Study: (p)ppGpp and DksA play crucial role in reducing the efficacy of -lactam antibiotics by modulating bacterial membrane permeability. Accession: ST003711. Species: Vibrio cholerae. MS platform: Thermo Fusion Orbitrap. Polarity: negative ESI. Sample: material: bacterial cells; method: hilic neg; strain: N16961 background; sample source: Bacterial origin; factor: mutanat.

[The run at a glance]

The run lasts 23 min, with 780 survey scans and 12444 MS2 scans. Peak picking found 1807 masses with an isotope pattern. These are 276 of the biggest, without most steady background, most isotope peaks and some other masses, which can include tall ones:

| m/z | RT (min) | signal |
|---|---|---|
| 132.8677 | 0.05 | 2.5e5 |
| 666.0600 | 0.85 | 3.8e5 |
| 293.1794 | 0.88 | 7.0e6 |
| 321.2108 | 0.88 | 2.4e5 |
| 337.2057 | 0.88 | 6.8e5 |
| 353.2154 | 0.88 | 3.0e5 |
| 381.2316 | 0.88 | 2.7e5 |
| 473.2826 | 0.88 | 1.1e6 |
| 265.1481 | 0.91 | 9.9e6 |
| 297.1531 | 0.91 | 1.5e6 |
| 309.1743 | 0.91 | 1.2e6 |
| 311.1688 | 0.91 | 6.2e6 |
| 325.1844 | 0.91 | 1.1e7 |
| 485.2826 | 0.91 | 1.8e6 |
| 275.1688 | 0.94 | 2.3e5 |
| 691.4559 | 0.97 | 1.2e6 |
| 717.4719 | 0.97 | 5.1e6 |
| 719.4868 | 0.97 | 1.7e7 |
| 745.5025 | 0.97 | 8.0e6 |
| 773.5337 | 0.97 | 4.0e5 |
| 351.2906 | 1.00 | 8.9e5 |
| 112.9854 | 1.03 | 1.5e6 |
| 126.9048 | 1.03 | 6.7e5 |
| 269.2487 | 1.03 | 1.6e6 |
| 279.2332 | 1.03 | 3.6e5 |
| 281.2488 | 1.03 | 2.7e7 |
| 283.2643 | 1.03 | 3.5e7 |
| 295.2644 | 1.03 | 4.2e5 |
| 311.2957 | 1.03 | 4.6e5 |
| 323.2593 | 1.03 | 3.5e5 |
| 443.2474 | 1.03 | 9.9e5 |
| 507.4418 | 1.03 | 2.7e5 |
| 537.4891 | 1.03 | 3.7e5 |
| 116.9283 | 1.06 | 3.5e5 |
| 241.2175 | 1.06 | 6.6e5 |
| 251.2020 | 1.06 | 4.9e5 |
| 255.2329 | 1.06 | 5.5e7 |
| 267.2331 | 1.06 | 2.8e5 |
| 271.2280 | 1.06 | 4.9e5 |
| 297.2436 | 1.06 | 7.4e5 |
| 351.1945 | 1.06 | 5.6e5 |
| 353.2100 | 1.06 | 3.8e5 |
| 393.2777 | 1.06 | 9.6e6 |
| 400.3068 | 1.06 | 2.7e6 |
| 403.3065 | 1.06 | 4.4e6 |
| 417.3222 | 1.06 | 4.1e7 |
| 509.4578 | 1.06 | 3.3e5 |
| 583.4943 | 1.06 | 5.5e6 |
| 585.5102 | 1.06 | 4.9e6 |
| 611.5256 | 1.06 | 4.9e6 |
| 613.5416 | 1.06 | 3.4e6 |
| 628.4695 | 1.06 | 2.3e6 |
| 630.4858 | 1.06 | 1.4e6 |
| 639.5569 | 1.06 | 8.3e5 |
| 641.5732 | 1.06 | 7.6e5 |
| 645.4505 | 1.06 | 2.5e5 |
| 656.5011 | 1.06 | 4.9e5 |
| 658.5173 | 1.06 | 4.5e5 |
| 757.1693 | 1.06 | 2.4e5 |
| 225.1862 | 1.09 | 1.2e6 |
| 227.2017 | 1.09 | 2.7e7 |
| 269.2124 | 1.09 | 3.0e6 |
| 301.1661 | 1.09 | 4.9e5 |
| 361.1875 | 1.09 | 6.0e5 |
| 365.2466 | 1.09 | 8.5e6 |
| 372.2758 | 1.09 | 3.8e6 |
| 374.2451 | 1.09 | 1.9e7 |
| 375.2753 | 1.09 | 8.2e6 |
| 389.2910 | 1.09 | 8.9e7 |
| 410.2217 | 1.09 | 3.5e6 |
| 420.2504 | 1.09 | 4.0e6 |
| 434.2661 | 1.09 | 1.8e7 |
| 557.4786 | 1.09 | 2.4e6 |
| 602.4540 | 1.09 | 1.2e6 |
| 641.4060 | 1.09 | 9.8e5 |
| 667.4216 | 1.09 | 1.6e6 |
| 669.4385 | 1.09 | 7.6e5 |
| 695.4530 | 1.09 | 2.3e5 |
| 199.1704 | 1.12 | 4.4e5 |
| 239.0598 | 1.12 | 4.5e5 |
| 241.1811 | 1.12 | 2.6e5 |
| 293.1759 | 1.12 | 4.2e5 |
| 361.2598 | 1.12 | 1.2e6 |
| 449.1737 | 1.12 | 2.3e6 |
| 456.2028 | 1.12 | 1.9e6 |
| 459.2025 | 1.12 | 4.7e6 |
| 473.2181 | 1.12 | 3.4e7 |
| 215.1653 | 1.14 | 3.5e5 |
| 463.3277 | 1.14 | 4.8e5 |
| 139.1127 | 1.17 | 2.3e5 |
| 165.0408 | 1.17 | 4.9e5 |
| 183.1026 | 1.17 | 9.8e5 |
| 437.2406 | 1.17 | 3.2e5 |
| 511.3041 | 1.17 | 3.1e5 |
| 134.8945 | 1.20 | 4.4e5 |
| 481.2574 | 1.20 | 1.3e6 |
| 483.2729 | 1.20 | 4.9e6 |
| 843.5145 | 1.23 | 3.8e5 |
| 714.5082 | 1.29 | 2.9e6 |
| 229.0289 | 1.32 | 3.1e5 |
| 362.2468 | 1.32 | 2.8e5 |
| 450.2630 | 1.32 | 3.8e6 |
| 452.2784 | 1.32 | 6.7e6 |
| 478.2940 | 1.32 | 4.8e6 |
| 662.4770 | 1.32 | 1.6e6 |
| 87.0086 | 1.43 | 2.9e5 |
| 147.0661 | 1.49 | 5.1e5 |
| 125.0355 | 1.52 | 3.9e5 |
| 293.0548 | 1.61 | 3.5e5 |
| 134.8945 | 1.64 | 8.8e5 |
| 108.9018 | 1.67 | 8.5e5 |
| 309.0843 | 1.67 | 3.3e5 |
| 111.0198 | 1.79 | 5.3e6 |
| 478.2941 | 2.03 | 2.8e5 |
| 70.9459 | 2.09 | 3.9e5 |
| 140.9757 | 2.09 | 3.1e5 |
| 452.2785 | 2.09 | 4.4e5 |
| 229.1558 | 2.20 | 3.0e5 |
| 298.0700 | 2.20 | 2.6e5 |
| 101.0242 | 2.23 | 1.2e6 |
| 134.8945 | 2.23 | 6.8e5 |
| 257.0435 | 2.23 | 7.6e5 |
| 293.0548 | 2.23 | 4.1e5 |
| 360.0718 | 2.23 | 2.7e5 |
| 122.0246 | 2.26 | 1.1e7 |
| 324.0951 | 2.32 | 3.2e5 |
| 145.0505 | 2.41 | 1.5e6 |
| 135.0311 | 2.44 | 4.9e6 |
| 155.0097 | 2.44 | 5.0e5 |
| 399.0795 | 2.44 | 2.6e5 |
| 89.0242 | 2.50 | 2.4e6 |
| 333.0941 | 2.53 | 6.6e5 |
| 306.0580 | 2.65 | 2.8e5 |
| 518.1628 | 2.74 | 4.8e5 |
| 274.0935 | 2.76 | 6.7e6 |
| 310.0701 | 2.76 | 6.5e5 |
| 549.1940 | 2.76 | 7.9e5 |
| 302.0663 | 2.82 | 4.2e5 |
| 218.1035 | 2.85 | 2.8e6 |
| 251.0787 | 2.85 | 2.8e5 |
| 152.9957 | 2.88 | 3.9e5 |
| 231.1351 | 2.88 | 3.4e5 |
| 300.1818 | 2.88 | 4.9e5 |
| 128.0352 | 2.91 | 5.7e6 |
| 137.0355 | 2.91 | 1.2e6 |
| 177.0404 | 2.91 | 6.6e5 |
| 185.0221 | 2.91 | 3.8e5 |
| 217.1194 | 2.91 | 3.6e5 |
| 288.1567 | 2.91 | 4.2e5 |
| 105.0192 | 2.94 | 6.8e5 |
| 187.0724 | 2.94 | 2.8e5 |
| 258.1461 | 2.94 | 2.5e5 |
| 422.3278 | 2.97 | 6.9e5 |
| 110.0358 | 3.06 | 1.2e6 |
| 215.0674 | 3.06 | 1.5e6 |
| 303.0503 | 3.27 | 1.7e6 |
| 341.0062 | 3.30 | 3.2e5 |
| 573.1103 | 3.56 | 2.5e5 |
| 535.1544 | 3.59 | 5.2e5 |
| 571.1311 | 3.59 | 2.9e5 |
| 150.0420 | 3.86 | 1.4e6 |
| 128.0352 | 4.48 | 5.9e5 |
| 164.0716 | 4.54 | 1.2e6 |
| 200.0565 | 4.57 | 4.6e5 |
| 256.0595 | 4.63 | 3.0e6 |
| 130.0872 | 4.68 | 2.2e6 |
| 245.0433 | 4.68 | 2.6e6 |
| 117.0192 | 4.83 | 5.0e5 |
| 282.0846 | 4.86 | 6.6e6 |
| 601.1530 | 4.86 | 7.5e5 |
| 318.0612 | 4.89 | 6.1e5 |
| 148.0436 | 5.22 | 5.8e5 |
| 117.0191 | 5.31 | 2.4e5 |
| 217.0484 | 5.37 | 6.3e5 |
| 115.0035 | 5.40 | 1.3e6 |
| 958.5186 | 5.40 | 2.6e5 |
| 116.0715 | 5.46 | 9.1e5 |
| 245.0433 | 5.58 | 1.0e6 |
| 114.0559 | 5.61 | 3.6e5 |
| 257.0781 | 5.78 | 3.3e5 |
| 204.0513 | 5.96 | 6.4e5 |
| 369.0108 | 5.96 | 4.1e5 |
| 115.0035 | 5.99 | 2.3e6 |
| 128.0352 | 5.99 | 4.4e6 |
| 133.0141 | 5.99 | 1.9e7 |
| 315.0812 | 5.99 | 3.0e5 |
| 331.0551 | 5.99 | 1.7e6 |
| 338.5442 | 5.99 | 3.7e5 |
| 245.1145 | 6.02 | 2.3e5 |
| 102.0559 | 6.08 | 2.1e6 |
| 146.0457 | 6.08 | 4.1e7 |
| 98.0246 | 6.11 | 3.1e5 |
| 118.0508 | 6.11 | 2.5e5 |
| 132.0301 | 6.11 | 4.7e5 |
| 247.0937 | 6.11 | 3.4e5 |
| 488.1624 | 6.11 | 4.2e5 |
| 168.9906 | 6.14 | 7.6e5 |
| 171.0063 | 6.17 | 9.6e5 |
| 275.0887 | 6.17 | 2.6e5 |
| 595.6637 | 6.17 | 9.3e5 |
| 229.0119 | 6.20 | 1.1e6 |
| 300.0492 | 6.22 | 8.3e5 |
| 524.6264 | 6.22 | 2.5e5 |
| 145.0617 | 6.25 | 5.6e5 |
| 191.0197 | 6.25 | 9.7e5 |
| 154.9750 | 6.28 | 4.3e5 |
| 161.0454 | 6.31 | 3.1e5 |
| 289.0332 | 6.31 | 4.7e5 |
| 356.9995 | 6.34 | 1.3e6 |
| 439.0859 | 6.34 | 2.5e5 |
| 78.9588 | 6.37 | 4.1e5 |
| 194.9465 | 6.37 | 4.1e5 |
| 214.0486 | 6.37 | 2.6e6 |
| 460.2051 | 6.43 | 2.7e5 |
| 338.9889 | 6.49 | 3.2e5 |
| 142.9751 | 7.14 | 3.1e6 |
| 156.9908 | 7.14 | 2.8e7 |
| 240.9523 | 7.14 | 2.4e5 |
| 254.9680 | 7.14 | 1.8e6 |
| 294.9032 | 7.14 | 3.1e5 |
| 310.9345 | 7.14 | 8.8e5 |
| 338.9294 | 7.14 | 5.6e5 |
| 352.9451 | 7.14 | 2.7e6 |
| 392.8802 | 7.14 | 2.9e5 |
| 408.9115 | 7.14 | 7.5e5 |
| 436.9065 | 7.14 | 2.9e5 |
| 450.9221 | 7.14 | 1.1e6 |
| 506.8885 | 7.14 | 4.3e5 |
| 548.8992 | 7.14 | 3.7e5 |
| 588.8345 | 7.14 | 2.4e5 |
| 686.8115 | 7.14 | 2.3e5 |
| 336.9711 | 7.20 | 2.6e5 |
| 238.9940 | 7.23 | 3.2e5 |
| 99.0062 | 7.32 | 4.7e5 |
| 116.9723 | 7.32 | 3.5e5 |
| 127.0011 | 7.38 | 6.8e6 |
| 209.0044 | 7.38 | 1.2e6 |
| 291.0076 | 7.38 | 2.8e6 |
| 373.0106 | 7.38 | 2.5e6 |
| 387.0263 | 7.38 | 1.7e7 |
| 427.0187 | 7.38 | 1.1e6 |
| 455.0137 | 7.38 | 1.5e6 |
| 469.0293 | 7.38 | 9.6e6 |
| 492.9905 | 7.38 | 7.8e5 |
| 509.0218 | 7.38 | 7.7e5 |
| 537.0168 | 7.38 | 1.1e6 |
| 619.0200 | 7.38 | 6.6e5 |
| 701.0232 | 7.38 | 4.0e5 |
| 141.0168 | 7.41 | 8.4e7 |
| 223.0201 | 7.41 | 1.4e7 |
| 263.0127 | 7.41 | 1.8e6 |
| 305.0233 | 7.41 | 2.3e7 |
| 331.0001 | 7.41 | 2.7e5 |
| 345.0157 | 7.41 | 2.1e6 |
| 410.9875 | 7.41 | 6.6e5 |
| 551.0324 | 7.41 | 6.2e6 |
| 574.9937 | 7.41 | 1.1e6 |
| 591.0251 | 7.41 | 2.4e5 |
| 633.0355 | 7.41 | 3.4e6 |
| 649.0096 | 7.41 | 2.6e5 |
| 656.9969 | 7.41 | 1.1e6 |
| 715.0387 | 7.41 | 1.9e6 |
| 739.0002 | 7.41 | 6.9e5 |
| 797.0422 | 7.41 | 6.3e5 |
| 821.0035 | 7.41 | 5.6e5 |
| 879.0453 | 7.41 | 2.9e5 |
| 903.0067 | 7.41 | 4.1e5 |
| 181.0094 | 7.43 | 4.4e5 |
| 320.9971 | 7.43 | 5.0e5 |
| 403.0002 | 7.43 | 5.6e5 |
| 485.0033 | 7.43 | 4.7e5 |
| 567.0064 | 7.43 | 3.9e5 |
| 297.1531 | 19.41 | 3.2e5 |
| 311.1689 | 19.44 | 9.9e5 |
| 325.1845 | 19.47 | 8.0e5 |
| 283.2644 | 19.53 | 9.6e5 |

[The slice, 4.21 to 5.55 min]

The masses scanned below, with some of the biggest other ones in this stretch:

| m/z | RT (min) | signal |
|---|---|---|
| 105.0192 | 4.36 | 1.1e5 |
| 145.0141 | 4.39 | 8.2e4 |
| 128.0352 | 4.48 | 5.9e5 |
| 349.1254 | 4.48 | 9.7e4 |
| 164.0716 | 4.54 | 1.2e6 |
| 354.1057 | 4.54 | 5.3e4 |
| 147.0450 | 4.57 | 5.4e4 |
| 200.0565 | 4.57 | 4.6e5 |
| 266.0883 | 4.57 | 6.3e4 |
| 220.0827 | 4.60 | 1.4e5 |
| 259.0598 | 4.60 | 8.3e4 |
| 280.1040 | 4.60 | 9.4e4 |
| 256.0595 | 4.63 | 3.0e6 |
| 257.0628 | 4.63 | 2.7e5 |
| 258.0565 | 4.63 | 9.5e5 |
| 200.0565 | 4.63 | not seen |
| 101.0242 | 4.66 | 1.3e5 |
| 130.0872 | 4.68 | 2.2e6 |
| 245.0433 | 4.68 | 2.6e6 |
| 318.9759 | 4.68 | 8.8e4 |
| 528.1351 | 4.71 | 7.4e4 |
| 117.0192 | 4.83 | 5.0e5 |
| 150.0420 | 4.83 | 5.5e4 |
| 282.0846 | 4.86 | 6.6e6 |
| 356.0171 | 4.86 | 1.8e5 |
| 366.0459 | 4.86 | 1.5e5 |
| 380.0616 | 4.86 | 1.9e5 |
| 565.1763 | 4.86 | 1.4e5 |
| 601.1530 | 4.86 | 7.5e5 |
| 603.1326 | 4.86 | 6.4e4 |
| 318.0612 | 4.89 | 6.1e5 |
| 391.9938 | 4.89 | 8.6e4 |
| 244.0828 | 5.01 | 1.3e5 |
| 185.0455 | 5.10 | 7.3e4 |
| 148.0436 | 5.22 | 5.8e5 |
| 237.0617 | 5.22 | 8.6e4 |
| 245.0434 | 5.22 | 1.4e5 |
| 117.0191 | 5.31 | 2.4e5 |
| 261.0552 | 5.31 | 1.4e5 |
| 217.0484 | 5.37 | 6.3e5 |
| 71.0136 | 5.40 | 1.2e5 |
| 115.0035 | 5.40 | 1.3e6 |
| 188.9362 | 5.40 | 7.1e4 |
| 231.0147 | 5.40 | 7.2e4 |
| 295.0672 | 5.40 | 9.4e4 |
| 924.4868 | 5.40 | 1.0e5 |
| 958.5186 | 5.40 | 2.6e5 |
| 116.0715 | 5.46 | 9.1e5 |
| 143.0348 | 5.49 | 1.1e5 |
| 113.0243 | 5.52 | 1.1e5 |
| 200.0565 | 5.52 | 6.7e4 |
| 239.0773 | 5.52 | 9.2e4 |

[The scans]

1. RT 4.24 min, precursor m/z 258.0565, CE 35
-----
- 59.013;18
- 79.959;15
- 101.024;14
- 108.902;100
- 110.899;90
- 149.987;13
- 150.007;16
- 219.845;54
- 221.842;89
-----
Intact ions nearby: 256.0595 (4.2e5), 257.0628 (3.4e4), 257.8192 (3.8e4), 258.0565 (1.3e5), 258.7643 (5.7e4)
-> Reads as inorganic or metal-containing ion.

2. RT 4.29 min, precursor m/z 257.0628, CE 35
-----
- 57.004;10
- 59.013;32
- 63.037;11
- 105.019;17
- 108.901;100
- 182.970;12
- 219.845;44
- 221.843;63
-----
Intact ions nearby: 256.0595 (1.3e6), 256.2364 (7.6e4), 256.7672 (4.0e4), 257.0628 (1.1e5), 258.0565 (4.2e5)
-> Ion formula C8H15ClNO6-; adduct and structure open. The selected precursor is its M+1 isotope peak.

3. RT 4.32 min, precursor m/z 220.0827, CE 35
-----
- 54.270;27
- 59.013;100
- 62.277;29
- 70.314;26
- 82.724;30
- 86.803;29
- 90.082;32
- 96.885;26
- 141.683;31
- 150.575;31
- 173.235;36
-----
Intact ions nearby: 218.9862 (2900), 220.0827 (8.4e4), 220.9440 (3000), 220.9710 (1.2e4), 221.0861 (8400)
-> Likely formula C8H15NO6 ([M-H]-, ion C8H14NO6-). Some main peaks are unassigned, so the spectrum may be mixed.

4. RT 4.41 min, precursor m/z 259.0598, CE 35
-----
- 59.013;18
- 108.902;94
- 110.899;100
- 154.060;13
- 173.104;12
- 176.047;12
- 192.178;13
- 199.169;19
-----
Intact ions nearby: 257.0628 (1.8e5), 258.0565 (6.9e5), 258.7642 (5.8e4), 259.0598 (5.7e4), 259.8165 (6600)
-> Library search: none. No formula scored well. The spectrum may be mixed.

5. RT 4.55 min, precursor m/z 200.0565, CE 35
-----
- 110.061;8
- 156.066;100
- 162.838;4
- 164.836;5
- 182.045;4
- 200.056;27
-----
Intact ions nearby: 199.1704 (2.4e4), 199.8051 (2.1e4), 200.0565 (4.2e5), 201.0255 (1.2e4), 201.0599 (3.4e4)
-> Tentative composition C8H10NO5-.
Assigned peaks:
200.056 C8H10NO5- precursor
156.066 C7H10NO3- (loss of CO2)
110.061 C6H8NO- (loss of C2H2O4)

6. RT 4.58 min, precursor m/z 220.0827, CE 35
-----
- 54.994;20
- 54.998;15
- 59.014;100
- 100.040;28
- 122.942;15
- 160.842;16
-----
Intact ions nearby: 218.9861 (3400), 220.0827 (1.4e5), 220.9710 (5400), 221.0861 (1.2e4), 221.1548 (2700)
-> Likely formula C8H15NO6 ([M-H]-, ion C8H14NO6-).
Ranked candidates for C8H15NO6 [M-H]-:
0.29 N-acetylglucosamine, CC(=O)NC1C(O)OC(CO)C(O)C1O
0.07 N-Acetyl-D-Mannosamine, CC(=O)NC(C=O)C(O)C(O)C(O)CO
0.64 other
Assigned peaks:
100.040 C4H6NO2-
59.014 C2H3O2-

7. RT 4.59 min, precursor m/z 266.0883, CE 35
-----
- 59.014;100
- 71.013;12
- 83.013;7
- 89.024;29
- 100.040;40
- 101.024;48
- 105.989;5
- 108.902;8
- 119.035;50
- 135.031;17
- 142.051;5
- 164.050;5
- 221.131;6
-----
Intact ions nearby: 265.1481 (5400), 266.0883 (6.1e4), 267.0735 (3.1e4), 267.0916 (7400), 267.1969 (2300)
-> This mass peaks at the same time as that of scan 3, and together they fit one molecule, C8H15NO6, as [M-H]- there and [M+HCOO]- here. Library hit: N-acetylglucosamine; C8H15NO6; [M+HCOO]-; C(C)(O)=NC1C(O)OC(CO)C(O)C1O. Could also be N-Acetyl-D-Mannosamine (CC(=O)NC(C=O)C(O)C(O)C(O)CO). Belongs to Organooxygen compounds.
Assigned peaks:
142.051 C6H8NO3-
119.035 C4H7O4-
101.024 C4H5O3-
100.040 C4H6NO2-
89.024 C3H5O3-
83.013 C4H3O2-
71.013 C3H3O2-
59.014 C2H3O2-

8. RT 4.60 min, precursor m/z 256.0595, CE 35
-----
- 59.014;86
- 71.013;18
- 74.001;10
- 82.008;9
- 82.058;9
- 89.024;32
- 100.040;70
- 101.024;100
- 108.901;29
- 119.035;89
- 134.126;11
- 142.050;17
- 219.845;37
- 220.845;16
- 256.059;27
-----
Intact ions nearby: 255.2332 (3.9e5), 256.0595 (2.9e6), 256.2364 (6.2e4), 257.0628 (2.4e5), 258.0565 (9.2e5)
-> Elutes with scan 7, and together they fit one molecule, C8H15NO6, as [M+HCOO]- there and [M+Cl]- here. So this ion is probably C8H15ClNO6-.
Assigned peaks:
256.059 C8H15ClNO6- precursor
142.050 C6H8NO3-
119.035 C4H7O4-
101.024 C4H5O3-
100.040 C4H6NO2-
89.024 C3H5O3-
71.013 C3H3O2-
59.014 C2H3O2-

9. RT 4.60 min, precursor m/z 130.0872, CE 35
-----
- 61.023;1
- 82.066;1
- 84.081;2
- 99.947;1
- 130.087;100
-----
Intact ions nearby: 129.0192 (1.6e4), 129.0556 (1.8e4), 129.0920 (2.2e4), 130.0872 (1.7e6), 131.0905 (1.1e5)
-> Ion formula C6H12NO2-; adduct and structure open. Likely class: Carboxylic acids and derivatives.
Assigned peaks:
130.087 C6H12NO2- precursor
84.081 C5H10N- (loss of CH2O2)
82.066 C5H8N- (loss of CH4O2)

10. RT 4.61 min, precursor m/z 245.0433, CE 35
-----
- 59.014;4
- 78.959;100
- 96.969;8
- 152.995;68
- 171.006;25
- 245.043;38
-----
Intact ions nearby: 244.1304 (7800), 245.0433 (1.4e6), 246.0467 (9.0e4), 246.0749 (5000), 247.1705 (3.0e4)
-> Ion formula C6H14O8P-; adduct and structure open.
Assigned peaks:
245.043 C6H14O8P- precursor
171.006 C3H8O6P- (loss of C3H6O2)
152.995 C3H6O5P- (loss of C3H8O3)
96.969 H2O4P-
78.959 O3P-

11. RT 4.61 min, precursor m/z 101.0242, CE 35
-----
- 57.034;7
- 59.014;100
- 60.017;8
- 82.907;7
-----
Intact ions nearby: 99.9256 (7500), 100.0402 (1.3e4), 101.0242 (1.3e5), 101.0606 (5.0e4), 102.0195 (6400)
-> Ion formula C4H5O3-; adduct and structure open.
Assigned peaks:
59.014 C2H3O2- (loss of C2H2O)
57.034 C3H5O- (loss of CO2)

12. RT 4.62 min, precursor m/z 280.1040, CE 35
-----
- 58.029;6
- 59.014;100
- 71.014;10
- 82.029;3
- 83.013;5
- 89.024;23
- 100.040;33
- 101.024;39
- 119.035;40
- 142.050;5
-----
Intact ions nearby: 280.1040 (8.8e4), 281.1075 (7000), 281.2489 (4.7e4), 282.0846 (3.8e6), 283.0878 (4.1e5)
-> Ion formula C10H18NO8-; adduct and structure open.
Assigned peaks:
142.050 C6H8NO3-
119.035 C4H7O4-
101.024 C4H5O3-
100.040 C4H6NO2-
89.024 C3H5O3-
83.013 C4H3O2-
71.014 C3H3O2-
59.014 C2H3O2-
58.029 C2H4NO-

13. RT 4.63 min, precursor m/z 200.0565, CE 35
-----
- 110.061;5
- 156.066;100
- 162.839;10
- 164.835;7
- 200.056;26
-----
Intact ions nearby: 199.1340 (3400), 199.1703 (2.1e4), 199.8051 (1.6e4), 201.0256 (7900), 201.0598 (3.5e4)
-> Likely formula C8H11NO5 ([M-H]-, ion C8H10NO5-).
Assigned peaks:
200.056 C8H10NO5- precursor
156.066 C7H10NO3- (loss of CO2)
110.061 C6H8NO- (loss of C2H2O4)

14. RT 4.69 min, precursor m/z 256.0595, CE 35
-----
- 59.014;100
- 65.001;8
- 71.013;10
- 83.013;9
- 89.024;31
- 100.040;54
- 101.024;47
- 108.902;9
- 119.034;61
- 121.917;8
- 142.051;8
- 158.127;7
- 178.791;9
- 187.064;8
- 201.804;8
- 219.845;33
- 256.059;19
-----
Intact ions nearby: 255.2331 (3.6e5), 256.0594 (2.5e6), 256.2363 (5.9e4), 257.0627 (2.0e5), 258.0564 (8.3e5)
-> Comes out with scan 7, and the two masses fit one molecule, C8H15NO6, as [M+HCOO]- there and [M+Cl]- here. The ion is then C8H15ClNO6-.
Assigned peaks:
256.059 C8H15ClNO6- precursor
142.051 C6H8NO3-
119.034 C4H7O4-
101.024 C4H5O3-
100.040 C4H6NO2-
89.024 C3H5O3-
83.013 C4H3O2-
71.013 C3H3O2-
59.014 C2H3O2-

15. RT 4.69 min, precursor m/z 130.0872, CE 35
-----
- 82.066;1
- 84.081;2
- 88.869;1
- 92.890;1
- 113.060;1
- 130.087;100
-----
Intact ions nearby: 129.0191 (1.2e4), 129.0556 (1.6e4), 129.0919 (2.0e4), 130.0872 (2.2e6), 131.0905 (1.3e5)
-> Ion formula C6H12NO2-; adduct and structure open. Likely class: Carboxylic acids and derivatives.
Assigned peaks:
130.087 C6H12NO2- precursor
113.060 C6H9O2- (loss of NH3)
84.081 C5H10N- (loss of CH2O2)
82.066 C5H8N- (loss of CH4O2)

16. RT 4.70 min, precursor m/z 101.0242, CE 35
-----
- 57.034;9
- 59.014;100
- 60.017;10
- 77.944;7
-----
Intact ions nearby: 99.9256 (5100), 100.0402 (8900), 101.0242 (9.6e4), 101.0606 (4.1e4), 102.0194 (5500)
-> Ion formula C4H5O3-; adduct and structure open. Possibly formed in the source.
Assigned peaks:
59.014 C2H3O2- (loss of C2H2O)
57.034 C3H5O- (loss of CO2)

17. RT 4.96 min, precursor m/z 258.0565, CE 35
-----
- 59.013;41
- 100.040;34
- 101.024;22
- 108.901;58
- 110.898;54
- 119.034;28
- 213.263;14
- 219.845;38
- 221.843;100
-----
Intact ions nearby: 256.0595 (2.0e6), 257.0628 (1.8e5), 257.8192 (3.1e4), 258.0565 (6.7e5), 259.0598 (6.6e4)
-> Ion formula C8H15ClNO6-; adduct and structure open. The selected precursor is its M+2 isotope peak.

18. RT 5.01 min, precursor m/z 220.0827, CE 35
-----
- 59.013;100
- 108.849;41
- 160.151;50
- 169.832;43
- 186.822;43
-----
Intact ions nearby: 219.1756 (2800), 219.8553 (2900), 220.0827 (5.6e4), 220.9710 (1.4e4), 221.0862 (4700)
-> This mass peaks at the same time as that of scan 7, and together they fit one molecule, C8H15NO6, as [M+HCOO]- there and [M-H]- here. The ion is then C8H14NO6-.

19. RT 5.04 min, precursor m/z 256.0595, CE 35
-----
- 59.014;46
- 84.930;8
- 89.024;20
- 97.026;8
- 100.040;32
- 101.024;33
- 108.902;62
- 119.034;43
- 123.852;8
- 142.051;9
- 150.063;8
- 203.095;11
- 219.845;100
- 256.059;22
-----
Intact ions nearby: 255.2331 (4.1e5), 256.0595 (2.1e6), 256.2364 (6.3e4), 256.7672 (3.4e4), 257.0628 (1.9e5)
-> This mass peaks at the same time as that of scan 7, and the two masses fit one molecule, C8H15NO6, as [M+HCOO]- there and [M+Cl]- here. That would make the ion C8H15ClNO6-.
Assigned peaks:
256.059 C8H15ClNO6- precursor
142.051 C6H8NO3-
119.034 C4H7O4-
101.024 C4H5O3-
100.040 C4H6NO2-
89.024 C3H5O3-
59.014 C2H3O2-

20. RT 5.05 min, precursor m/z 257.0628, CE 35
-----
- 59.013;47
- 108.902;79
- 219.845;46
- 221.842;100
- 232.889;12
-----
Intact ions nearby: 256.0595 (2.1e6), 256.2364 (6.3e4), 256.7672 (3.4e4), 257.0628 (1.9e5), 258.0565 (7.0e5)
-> Ion formula C8H15ClNO6-; adduct and structure open. The selected precursor is its M+1 isotope peak.

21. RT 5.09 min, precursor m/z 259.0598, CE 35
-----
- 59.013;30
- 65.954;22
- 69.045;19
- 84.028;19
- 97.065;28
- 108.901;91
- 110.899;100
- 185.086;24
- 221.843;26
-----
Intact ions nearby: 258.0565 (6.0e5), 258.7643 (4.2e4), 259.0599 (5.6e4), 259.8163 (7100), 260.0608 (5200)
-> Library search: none. No formula scored well.

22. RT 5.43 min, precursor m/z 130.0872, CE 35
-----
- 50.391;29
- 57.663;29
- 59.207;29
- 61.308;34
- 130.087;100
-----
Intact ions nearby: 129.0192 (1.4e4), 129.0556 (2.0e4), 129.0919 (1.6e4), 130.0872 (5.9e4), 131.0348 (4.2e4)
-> Tentative composition C6H12NO2-. A better scan would help confirm this. Some main peaks are unassigned, so the spectrum may be mixed.

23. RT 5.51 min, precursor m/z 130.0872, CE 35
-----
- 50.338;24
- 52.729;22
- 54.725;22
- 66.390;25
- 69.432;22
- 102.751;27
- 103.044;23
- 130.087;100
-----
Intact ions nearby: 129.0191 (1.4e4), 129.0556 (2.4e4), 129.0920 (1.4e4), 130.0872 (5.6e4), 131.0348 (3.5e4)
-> Tentative composition C6H12NO2-. A better scan would help confirm this. Some main peaks are unassigned, so the spectrum may be mixed.

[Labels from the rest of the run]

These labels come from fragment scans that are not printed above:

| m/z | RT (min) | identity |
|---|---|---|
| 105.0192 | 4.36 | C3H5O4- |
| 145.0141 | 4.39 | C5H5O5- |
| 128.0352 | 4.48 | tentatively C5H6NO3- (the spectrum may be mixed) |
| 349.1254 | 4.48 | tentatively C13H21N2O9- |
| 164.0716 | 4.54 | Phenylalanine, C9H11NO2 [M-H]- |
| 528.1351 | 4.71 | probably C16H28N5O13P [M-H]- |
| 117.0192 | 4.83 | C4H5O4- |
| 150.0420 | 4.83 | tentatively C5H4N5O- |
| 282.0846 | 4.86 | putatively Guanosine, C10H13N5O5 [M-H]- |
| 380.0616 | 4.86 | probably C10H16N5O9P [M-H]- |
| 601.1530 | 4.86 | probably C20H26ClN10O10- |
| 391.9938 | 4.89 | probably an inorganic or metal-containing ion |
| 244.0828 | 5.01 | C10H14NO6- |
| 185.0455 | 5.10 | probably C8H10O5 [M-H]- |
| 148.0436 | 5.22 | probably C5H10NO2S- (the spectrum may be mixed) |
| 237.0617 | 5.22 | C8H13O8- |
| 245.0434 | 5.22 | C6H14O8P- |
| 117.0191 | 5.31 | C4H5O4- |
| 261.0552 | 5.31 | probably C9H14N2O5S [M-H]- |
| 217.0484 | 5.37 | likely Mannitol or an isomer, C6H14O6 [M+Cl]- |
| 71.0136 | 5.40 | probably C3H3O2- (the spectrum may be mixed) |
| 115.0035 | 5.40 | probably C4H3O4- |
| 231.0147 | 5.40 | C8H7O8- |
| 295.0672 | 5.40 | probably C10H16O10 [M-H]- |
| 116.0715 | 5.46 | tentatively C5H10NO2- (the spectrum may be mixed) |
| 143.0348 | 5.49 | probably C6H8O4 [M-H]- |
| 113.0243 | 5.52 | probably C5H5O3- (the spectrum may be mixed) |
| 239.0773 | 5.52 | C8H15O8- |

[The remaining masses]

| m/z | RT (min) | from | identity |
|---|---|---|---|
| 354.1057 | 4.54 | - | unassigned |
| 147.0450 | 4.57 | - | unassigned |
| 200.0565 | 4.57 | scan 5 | tentatively C8H10NO5- |
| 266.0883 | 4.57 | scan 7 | putatively N-acetylglucosamine or an isomer, C8H15NO6 [M+HCOO]- |
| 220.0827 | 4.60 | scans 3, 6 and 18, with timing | probably [M-H]- of the molecule that gives 266.0883 (putatively N-acetylglucosamine or an isomer) |
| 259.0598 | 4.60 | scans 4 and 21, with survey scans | probably an isotope peak of 256.0595 |
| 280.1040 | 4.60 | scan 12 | C10H18NO8- |
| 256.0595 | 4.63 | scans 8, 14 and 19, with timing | probably [M+Cl]- of the molecule that gives 266.0883 (putatively N-acetylglucosamine or an isomer) |
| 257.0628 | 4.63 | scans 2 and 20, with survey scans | probably an isotope peak of 256.0595 |
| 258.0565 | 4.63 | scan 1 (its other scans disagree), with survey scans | probably an isotope peak of 256.0595 |
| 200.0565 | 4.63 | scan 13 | probably C8H11NO5 [M-H]- (not in the survey scan, so doubtful) |
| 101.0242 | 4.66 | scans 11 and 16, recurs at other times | C4H5O3- (perhaps background, or a peak's tail) |
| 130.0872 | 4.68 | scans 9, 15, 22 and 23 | C6H12NO2- |
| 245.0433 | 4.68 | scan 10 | C6H14O8P- |
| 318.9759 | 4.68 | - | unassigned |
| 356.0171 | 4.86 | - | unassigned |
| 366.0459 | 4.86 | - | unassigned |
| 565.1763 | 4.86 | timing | probably [2M-H]- of the molecule that gives 282.0846 (putatively Guanosine) |
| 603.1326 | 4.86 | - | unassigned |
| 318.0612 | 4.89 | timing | probably [M+Cl]- of the molecule that gives 282.0846 (putatively Guanosine) |
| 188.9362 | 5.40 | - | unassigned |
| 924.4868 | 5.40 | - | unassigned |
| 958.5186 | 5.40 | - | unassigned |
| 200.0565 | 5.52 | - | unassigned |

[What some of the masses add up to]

- At 4.57 min, 3 masses probably come from one molecule, putatively N-acetylglucosamine or an isomer (C8H15NO6): 266.0883 [M+HCOO]-, 220.0827 [M-H]- and 256.0595 [M+Cl]-.
- At 4.86 min, 3 masses probably come from one molecule, putatively Guanosine (C10H13N5O5): 282.0846 [M-H]-, 318.0612 [M+Cl]- and 565.1763 [2M-H]-.